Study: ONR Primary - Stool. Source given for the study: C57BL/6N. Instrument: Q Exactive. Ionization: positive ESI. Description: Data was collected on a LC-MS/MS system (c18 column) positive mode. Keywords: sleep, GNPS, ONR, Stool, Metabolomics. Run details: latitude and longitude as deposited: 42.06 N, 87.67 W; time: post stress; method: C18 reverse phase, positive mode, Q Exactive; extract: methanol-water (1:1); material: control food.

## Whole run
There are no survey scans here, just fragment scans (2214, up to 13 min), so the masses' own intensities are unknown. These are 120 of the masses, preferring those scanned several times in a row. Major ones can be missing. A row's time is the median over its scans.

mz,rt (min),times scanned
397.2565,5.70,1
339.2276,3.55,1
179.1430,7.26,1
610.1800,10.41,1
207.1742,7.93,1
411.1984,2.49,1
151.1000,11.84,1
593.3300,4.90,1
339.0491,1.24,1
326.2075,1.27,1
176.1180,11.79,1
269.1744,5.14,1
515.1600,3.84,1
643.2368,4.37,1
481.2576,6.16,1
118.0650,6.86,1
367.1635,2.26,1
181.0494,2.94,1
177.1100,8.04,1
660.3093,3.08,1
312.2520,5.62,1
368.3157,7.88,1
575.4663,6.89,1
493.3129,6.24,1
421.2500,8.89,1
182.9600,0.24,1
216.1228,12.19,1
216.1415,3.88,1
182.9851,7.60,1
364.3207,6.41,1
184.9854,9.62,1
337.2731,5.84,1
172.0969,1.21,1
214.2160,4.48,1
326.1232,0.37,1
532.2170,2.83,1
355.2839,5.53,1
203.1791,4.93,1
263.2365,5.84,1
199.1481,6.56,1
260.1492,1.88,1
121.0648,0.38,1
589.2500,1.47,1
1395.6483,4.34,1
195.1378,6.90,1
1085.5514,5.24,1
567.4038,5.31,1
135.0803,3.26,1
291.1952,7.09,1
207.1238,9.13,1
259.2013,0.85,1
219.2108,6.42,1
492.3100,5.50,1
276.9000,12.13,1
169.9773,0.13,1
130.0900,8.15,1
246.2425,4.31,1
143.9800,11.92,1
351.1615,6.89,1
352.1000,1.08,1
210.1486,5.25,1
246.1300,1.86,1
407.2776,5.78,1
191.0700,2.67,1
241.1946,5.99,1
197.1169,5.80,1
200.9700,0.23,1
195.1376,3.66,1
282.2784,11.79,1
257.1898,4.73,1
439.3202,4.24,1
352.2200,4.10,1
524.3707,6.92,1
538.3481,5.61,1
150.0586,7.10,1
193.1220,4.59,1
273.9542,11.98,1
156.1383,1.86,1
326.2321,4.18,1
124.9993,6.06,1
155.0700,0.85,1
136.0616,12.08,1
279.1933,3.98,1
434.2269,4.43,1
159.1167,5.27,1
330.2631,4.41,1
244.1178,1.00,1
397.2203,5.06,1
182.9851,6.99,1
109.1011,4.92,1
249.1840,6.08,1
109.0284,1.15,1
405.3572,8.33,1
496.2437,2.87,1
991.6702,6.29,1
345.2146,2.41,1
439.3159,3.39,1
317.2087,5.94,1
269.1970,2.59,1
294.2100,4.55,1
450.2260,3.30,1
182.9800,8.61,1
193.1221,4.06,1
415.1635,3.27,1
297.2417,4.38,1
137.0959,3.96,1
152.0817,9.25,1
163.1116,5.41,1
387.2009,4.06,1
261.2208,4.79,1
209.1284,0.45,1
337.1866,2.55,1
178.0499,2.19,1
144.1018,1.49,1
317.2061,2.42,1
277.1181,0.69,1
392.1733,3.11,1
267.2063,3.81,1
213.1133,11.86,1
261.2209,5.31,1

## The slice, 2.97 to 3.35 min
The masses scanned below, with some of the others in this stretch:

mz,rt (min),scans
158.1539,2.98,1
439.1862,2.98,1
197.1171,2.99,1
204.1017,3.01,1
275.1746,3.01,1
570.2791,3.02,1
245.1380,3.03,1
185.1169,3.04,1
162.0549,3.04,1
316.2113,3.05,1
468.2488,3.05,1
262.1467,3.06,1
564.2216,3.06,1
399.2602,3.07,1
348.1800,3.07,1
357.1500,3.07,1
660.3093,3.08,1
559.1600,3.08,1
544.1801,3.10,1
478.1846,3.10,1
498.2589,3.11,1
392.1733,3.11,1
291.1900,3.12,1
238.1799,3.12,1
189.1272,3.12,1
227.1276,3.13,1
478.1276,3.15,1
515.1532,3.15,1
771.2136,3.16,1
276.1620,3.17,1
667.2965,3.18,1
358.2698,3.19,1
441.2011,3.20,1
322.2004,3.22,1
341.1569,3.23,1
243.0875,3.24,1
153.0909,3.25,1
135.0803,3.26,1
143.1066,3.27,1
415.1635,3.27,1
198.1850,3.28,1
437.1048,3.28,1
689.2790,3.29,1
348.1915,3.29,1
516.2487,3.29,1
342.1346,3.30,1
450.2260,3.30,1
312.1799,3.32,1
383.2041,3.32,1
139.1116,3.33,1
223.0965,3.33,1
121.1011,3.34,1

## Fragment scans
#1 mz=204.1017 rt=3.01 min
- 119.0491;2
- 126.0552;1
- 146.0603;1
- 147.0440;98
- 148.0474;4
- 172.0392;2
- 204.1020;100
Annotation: Composition C12H14NO2+; not identified further.
Fragment ions:
147.0440 C9H7O2+ loss of C3H7N
204.1020 C12H14NO2+ precursor

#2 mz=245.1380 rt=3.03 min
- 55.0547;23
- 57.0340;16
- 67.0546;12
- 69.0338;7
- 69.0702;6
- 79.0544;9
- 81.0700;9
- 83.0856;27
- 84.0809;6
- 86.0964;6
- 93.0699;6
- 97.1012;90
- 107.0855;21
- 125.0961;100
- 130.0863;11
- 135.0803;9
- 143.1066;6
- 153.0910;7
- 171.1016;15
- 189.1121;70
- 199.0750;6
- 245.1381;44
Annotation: Composition C12H21O5+; not identified further.
Fragment ions:
55.0547 C4H7+
57.0340 C3H5O+
67.0546 C5H7+
69.0338 C4H5O+
69.0702 C5H9+
79.0544 C6H7+
81.0700 C6H9+
83.0856 C6H11+
93.0699 C7H9+
97.1012 C7H13+
107.0855 C8H11+
125.0961 C8H13O+
135.0803 C9H11O+
143.1066 C8H15O2+
153.0910 C9H13O2+ loss of C3H8O3
171.1016 C9H15O3+ loss of C3H6O2
189.1121 C9H17O4+ loss of C3H4O
245.1381 C12H21O5+ precursor

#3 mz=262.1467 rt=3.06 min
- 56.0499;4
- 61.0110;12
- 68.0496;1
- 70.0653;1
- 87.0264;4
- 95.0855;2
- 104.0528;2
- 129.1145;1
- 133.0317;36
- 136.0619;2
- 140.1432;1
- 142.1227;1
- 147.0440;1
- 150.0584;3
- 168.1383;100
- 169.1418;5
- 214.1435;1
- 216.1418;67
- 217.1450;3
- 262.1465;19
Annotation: C12H24NO3S+; most likely C12H23NO3S as [M+H]+. No structure assigned. Likely class: Carboxylic acids and derivatives.
Structure candidates for C12H23NO3S [M+H]+, most likely first:
CCCCCC(=O)CNC(CCSC)C(=O)O (in silico) (21%)
none of these (79%)
Fragment ions:
56.0499 C3H6N+
61.0110 C2H5S+
87.0264 C4H7S+
133.0317 C5H9O2S+
168.1383 C10H18NO+ loss of C2H6O2S
216.1418 C11H22NOS+ loss of CH2O2
262.1465 C12H24NO3S+ precursor

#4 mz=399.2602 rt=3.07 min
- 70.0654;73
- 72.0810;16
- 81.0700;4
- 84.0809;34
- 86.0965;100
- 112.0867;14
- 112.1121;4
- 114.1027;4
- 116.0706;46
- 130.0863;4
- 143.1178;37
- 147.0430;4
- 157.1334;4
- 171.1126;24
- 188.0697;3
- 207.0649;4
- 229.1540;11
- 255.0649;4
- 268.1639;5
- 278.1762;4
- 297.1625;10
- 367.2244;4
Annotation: C19H35N4O5+; most likely C19H34N4O5 as [M+H]+. No structure assigned. Likely class: Polypeptides.
Structure candidates for C19H34N4O5 [M+H]+, most likely first:
CCC(C)C(NC(=O)CN)C(=O)NC(C(=O)N1CCCC1C(=O)O)C(C)CC (in silico) (7%)
CCC(C)C(NC(=O)CN)C(=O)NC(CC(C)C)C(=O)N1CCCC1C(=O)O (in silico) (6%)
none of these (87%)
Fragment ions:
70.0654 C4H8N+
72.0810 C4H10N+
84.0809 C5H10N+
86.0965 C5H12N+
112.0867 C5H10N3+
116.0706 C5H10NO2+
143.1178 C7H15N2O+
171.1126 C8H15N2O2+
207.0649 C11H11O4+
229.1540 C11H21N2O3+

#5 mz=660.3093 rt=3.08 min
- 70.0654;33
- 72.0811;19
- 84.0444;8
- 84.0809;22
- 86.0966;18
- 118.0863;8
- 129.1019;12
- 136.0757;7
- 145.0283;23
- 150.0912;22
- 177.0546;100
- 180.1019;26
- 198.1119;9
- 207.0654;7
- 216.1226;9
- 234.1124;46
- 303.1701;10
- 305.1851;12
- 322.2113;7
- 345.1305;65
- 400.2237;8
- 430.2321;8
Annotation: C33H46N3O11+; most likely C33H45N3O11 as [M+H]+. No structure assigned.
Fragment ions:
70.0654 C4H8N+
72.0811 C4H10N+
84.0444 C4H6NO+
84.0809 C5H10N+
86.0966 C5H12N+
118.0863 C5H12NO2+
129.1019 C6H13N2O+
136.0757 C8H10NO+
145.0283 C9H5O2+
150.0912 C9H12NO+
177.0546 C10H9O3+
180.1019 C10H14NO2+
198.1119 C10H16NO3+
207.0654 C11H11O4+
216.1226 C10H18NO4+
234.1124 C13H16NO3+
303.1701 C17H23N2O3+
305.1851 C17H25N2O3+
322.2113 C17H28N3O3+
345.1305 C14H21N2O8+
400.2237 C22H30N3O4+
430.2321 C23H32N3O5+

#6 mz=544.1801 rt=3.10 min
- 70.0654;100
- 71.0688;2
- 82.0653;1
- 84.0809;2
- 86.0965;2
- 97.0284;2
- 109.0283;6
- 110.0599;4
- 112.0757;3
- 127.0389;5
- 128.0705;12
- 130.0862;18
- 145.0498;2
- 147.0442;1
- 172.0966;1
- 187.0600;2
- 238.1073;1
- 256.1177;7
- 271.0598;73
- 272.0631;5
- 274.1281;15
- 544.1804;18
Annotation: Composition C27H30NO11+; not identified further.
Fragment ions:
70.0654 C4H8N+
109.0283 C6H5O2+
127.0389 C6H7O3+
128.0705 C6H10NO2+
130.0862 C6H12NO2+
256.1177 C12H18NO5+
271.0598 C15H11O5+
274.1281 C12H20NO6+
544.1804 C27H30NO11+ precursor

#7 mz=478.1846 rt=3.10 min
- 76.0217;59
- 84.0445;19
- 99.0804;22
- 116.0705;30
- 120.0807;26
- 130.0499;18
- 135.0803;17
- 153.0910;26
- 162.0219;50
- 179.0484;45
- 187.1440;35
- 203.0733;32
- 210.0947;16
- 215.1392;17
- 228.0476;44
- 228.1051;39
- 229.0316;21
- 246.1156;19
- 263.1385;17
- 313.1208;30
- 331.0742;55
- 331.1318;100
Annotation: C19H32N3O9S+; most likely C19H31N3O9S as [M+H]+. No structure assigned. Likely class: Carboxylic acids and derivatives.
Structure candidates for C19H31N3O9S [M+H]+, most likely first:
CCCCCC(=O)CC(SCC(NC(=O)CCC(N)C(=O)O)C(=O)NCC(=O)O)C(=O)O (in silico) (6%)
CCCCCC(=O)C(CC(=O)O)SCC(NC(=O)CCC(N)C(=O)O)C(=O)NCC(=O)O (in silico) (4%)
none of these (90%)
Fragment ions:
76.0217 C2H6NS+
84.0445 C4H6NO+
99.0804 C6H11O+
116.0705 C5H10NO2+
120.0807 C8H10N+
130.0499 C5H8NO3+
135.0803 C9H11O+
153.0910 C9H13O2+
162.0219 C5H8NO3S+
187.1440 C9H19N2O2+
203.0733 C9H15O3S+
210.0947 C11H16NOS+
215.1392 C10H19N2O3+
228.0476 C13H10NOS+
228.1051 C11H18NO2S+
229.0316 C13H9O2S+
246.1156 C11H20NO3S+
263.1385 C14H19N2O3+
313.1208 C14H21N2O4S+
331.0742 C16H15N2O4S+
331.1318 C14H23N2O5S+

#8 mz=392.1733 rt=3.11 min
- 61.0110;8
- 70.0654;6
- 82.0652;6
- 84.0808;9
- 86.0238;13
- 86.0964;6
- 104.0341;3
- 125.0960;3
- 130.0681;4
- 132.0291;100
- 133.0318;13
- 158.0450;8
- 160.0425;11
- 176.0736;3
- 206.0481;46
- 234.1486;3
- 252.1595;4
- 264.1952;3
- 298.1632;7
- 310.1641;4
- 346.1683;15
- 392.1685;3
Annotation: Ion formula probably C17H30NO7S+.
Fragment ions:
61.0110 C2H5S+
70.0654 C4H8N+
82.0652 C5H8N+
84.0808 C5H10N+
86.0238 C3H4NO2+
86.0964 C5H12N+
132.0291 C4H6NO4+
158.0450 C6H8NO4+
160.0425 C6H10NO2S+
206.0481 C7H12NO4S+
310.1641 C16H24NO5+
346.1683 C16H28NO5S+ loss of CH2O2

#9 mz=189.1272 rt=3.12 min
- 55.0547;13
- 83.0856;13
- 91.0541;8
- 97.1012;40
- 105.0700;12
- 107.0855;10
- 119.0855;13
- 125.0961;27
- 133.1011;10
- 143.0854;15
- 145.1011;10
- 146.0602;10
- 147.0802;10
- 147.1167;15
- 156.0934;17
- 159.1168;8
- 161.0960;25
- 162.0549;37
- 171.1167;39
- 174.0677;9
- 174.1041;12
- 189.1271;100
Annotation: Neutral losses: H2O to 171.1167, C2H4 to 161.0960, C2H2O to 147.1167, C2H6O to 143.0854. Fragments with one fitting formula: 171.1167 C13H15+, 159.1168 C12H15+, 147.1167 C11H15+, 145.1011 C11H13+, 143.0854 C11H11+, 133.1011 C10H13+, 119.0855 C9H11+, 107.0855 C8H11+, 105.0700 C8H9+, 97.1012 C7H13+, 91.0541 C7H7+, 83.0856 C6H11+, 55.0547 C4H7+. Commonly read as 91.0541 (benzyl or tropylium), though other structures fit.

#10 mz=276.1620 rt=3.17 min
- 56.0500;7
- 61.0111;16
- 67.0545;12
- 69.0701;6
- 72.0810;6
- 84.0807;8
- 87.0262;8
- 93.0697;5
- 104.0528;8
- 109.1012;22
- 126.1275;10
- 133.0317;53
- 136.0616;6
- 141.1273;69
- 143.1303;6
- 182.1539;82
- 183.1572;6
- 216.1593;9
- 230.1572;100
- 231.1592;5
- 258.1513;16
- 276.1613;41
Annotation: Best formula C13H25NO3S as [M+H]+; not identified further.
Fragment ions:
56.0500 C3H6N+
61.0111 C2H5S+
67.0545 C5H7+
69.0701 C5H9+
72.0810 C4H10N+
84.0807 C5H10N+
87.0262 C4H7S+
93.0697 C7H9+
104.0528 C4H10NS+
109.1012 C8H13+
126.1275 C8H16N+
133.0317 C5H9O2S+
141.1273 C9H17O+
182.1539 C11H20NO+ loss of C2H6O2S
216.1593 C11H22NO3+ loss of C2H4S
230.1572 C12H24NOS+ loss of CH2O2
258.1513 C13H24NO2S+ loss of H2O
276.1613 C13H26NO3S+ precursor

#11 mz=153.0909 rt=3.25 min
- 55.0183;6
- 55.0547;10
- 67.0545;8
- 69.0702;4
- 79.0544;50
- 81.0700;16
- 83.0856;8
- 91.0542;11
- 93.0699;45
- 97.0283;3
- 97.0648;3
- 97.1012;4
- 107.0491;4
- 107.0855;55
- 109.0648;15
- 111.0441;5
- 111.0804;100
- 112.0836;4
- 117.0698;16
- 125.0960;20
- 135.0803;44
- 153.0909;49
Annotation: Composition C9H13O2+; not identified further.
Fragment ions:
55.0183 C3H3O+ loss of C6H10O
55.0547 C4H7+ loss of C5H6O2
67.0545 C5H7+ loss of C4H6O2
79.0544 C6H7+ loss of C3H6O2
81.0700 C6H9+ loss of C3H4O2
83.0856 C6H11+ loss of C3H2O2
91.0542 C7H7+ loss of C2H6O2
93.0699 C7H9+ loss of C2H4O2
97.1012 C7H13+ loss of C2O2
107.0855 C8H11+ loss of CH2O2
109.0648 C7H9O+ loss of C2H4O
111.0441 C6H7O2+ loss of C3H6
111.0804 C7H11O+ loss of C2H2O
117.0698 C9H9+ loss of 2 H2O
125.0960 C8H13O+ loss of CO
135.0803 C9H11O+ loss of H2O
153.0909 C9H13O2+ precursor

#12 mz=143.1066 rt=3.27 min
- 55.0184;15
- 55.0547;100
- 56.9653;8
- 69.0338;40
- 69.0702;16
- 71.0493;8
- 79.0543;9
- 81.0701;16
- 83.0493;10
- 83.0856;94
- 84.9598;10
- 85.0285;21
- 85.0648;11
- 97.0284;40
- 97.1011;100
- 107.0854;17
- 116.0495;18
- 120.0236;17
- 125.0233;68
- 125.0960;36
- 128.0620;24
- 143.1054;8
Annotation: C8H15O2+; most likely C8H14O2 as [M+H]+. No structure assigned.
Structure candidates for C8H14O2 [M+H]+, most likely first:
gamma-Octanolactone, CCCCC1CCC(=O)O1 (7%)
CCCC1CCCC(=O)O1 (6%)
6-ethyl-4-methyloxan-2-one, CCC1CC(C)CC(=O)O1 (4%)
5-butan-2-yloxolan-2-one, CCC(C)C1CCC(=O)O1 (3%)
none of these (80%)
Fragment ions:
55.0184 C3H3O+ loss of C5H12O
55.0547 C4H7+ loss of C4H8O2
69.0338 C4H5O+ loss of C4H10O
69.0702 C5H9+ loss of C3H6O2
71.0493 C4H7O+ loss of C4H8O
79.0543 C6H7+
81.0701 C6H9+ loss of C2H6O2
83.0493 C5H7O+ loss of C3H8O
83.0856 C6H11+ loss of C2H4O2
85.0285 C4H5O2+ loss of C4H10
85.0648 C5H9O+ loss of C3H6O
97.1011 C7H13+ loss of CH2O2
107.0854 C8H11+ loss of 2 H2O
125.0960 C8H13O+ loss of H2O
143.1054 C8H15O2+ precursor

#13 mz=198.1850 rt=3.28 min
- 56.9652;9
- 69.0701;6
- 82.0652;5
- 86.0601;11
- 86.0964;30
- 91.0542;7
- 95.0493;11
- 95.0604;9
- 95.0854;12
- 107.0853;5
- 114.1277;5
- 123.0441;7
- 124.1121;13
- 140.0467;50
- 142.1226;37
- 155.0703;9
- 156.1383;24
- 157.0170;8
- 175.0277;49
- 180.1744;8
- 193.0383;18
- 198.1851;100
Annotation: Ion formula probably C12H24NO+. This spectrum alone may not be enough to confirm it.
Structure candidates, most likely first:
Azacyclotridecan-2-one, O=C1CCCCCCCCCCCN1 as [M+H]+ (25%)
5-aminododecanoic acid, CCCCCCCC(N)CCCC(=O)O as [M+H-H2O]+ (5%)
CCCCCCCCC(CN)CC(=O)O as [M+H-H2O]+ (in silico) (3%)
none of these (67%)
Fragment ions:
69.0701 C5H9+
82.0652 C5H8N+
86.0601 C4H8NO+
86.0964 C5H12N+
91.0542 C7H7+
95.0493 C6H7O+
95.0854 C7H11+
107.0853 C8H11+
114.1277 C7H16N+ loss of C5H8O
124.1121 C8H14N+ loss of C4H10O
142.1226 C8H16NO+ loss of C4H8
156.1383 C9H18NO+ loss of C3H6
180.1744 C12H22N+ loss of H2O
198.1851 C12H24NO+ precursor

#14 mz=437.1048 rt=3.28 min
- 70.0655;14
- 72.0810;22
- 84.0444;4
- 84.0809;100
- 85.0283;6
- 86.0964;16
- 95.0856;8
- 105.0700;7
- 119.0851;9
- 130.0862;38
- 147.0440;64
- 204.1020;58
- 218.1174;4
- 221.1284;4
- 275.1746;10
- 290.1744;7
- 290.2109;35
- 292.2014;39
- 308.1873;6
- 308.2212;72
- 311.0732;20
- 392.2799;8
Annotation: Fragments with one fitting formula: 130.0862 C6H12NO2+, 119.0851 C9H11+, 105.0700 C8H9+, 95.0856 C7H11+, 86.0964 C5H12N+, 85.0283 C4H5O2+, 84.0809 C5H10N+, 72.0810 C4H10N+, 70.0655 C4H8N+. Commonly read as 84.0809 (lysine or pipecolate immonium), though other structures fit.

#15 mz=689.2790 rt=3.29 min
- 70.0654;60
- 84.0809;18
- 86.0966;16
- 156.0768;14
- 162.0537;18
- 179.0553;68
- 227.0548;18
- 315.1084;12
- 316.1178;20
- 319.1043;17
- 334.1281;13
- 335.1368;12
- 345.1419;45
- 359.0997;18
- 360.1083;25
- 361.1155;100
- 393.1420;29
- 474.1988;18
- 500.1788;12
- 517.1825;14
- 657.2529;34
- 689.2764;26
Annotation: Ion formula probably C34H42N4NaO10+.
Structure candidates for C34H42N4O10 [M+Na]+, most likely first:
COC(=O)C1C(=O)c2c([nH]c(CC3NC(=O)C(C)=C3CCO)c2C)C1c1[nH]c(CC2NC(=O)C(C(O)CO)=C2C)c(C)c1CCC(=O)O (in silico) (14%)
none of these (86%)
Fragment ions:
70.0654 C4H8N+
84.0809 C5H10N+
86.0966 C5H12N+
156.0768 C6H10N3O2+
162.0537 C7H6N4O+•
316.1178 C17H18NO5+
334.1281 C17H20NO6+
335.1368 C18H20N2NaO3+
360.1083 C18H18NO7+
474.1988 C25H29N3NaO5+
500.1788 C26H27N3NaO6+
657.2529 C33H38N4NaO9+ loss of CH4O
689.2764 C34H42N4NaO10+ precursor

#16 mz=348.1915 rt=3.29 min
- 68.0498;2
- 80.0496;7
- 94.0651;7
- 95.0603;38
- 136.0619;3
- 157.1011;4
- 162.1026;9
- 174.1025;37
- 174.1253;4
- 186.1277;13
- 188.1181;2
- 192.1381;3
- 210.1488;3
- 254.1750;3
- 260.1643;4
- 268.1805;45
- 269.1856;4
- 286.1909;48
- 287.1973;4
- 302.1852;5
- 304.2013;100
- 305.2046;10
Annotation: Neutral losses: CO2 to 304.2013. Candidate ion formulas, none certain: C18H26N3O4+ 0.89. Top candidate: [M+H]+ of C18H25N3O4. Under C18H26N3O4+: assigned product ions: 304.2013 C17H26N3O2+, 302.1852 C17H24N3O2+, 286.1909 C17H24N3O+, 268.1805 C17H22N3+, 260.1643 C16H22NO2+, 186.1277 C13H16N+, 174.1025 C10H12N3+, 162.1026 C9H12N3+, 95.0603 C5H7N2+, 94.0651 C6H8N+, 80.0496 C5H6N+.

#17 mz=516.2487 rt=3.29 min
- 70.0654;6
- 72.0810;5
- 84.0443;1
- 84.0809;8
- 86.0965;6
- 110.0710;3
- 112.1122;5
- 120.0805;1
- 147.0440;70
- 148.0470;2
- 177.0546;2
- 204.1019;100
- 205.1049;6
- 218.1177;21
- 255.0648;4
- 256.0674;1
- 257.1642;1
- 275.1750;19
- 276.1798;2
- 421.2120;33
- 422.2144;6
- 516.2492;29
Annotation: Fragments with one fitting formula: 86.0965 C5H12N+, 84.0809 C5H10N+, 72.0810 C4H10N+, 70.0654 C4H8N+. Candidate ion formulas, none certain: C30H34N3O5+ 0.27.

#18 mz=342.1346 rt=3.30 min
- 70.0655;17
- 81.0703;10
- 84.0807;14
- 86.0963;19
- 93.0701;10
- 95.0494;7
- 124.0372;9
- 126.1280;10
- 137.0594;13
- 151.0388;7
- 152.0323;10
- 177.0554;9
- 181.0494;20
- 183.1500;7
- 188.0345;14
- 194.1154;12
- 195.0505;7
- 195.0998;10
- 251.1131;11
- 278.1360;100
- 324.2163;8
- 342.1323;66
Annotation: Fragments with one fitting formula: 126.1280 C8H16N+, 95.0494 C6H7O+, 93.0701 C7H9+, 86.0963 C5H12N+, 84.0807 C5H10N+, 81.0703 C6H9+, 70.0655 C4H8N+. Commonly read as 86.0963 (leucine or isoleucine immonium), 70.0655 (proline immonium), though other structures fit. Candidate ion formulas, none certain: C14H25NNaO5S+ 0.27.

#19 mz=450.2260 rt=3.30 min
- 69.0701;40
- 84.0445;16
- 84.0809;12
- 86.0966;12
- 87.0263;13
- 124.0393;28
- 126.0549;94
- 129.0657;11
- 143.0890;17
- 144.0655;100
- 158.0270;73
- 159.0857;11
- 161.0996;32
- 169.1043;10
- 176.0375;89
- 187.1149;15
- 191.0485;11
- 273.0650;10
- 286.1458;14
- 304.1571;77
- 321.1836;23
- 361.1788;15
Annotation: C19H36N3O7S+; most likely C19H35N3O7S as [M+H]+. No structure assigned.
Fragment ions:
69.0701 C5H9+
84.0445 C4H6NO+
84.0809 C5H10N+
86.0966 C5H12N+
87.0263 C4H7S+
124.0393 C6H6NO2+
126.0549 C6H8NO2+
129.0657 C5H9N2O2+
143.0890 C8H15S+
144.0655 C6H10NO3+
158.0270 C6H8NO2S+
161.0996 C8H17OS+
169.1043 C10H17S+
176.0375 C6H10NO3S+
187.1149 C10H19OS+
286.1458 C14H24NO3S+
304.1571 C14H26NO4S+
321.1836 C14H29N2O4S+
361.1788 C16H29N2O5S+ loss of C3H7NO2

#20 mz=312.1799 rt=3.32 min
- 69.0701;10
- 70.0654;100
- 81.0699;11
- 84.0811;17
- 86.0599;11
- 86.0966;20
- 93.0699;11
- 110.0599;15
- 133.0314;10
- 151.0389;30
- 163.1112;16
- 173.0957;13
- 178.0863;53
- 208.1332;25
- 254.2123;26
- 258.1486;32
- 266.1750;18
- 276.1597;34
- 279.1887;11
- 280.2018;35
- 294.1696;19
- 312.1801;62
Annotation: Ion formula probably C16H26NO5+.
Fragment ions:
69.0701 C5H9+
70.0654 C4H8N+
81.0699 C6H9+
84.0811 C5H10N+
86.0599 C4H8NO+
86.0966 C5H12N+
93.0699 C7H9+
110.0599 C6H8NO+
151.0389 C8H7O3+
163.1112 C11H15O+
178.0863 C10H12NO2+
208.1332 C12H18NO2+
258.1486 C16H20NO2+ loss of 3 H2O
266.1750 C15H24NO3+ loss of CH2O2
276.1597 C16H22NO3+ loss of 2 H2O
294.1696 C16H24NO4+ loss of H2O
312.1801 C16H26NO5+ precursor

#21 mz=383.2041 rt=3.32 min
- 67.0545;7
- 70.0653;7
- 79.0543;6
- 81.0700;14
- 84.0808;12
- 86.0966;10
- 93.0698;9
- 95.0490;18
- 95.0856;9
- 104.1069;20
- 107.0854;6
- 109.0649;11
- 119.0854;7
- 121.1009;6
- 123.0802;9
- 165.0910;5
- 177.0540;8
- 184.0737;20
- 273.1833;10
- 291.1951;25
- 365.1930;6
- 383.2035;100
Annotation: Neutral losses: H2O to 365.1930. Fragments with one fitting formula: 123.0802 C8H11O+, 121.1009 C9H13+, 119.0854 C9H11+, 109.0649 C7H9O+, 107.0854 C8H11+, 104.1069 C5H14NO+, 95.0856 C7H11+, 95.0490 C6H7O+, 93.0698 C7H9+, 86.0966 C5H12N+, 84.0808 C5H10N+, 81.0700 C6H9+, 79.0543 C6H7+, 70.0653 C4H8N+, 67.0545 C5H7+. Commonly read as 104.1069 (choline), 84.0808 (lysine or pipecolate immonium), 70.0653 (proline immonium), though other structures fit. Candidate ion formulas, none certain: C14H32N4O6P+ 0.17.

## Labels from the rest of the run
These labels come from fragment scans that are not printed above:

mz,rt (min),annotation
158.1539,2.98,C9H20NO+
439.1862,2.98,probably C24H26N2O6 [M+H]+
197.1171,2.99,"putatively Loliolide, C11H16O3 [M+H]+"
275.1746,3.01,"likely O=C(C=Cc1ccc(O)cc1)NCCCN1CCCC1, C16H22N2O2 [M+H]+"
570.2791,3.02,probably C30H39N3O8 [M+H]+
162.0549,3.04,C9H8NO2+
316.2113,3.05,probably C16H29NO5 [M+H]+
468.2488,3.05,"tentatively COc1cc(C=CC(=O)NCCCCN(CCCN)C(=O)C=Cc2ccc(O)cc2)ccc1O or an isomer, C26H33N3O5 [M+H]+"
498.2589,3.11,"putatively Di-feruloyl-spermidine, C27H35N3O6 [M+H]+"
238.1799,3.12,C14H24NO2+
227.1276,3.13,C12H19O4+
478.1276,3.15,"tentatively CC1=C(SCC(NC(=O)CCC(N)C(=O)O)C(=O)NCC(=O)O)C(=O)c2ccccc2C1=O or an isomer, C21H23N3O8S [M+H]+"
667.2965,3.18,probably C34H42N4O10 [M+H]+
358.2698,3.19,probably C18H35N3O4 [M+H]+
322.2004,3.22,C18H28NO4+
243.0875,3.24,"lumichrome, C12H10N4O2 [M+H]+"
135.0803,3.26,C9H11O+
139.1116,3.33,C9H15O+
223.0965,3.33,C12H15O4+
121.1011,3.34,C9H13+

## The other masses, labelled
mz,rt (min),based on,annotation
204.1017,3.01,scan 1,C12H14NO2+
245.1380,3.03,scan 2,C12H21O5+
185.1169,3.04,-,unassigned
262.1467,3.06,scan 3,probably C12H23NO3S [M+H]+
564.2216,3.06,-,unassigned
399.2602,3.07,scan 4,probably C19H34N4O5 [M+H]+
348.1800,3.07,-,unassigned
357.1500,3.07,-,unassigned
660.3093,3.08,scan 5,probably C33H45N3O11 [M+H]+
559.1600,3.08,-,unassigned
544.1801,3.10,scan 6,C27H30NO11+
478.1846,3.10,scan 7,probably C19H31N3O9S [M+H]+
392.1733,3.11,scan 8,tentatively C17H30NO7S+
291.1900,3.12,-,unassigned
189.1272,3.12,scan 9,unassigned
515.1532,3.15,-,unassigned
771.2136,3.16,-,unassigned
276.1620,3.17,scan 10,probably C13H25NO3S [M+H]+
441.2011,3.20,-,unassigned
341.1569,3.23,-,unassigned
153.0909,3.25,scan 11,C9H13O2+
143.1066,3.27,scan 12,probably C8H14O2 [M+H]+
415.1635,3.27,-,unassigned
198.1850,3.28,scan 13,tentatively C12H24NO+
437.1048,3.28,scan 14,unassigned
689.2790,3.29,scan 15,tentatively C34H42N4NaO10+
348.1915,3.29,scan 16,unassigned
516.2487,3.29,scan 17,unassigned
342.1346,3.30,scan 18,unassigned
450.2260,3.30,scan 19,probably C19H35N3O7S [M+H]+
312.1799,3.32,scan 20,tentatively C16H26NO5+
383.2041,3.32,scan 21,unassigned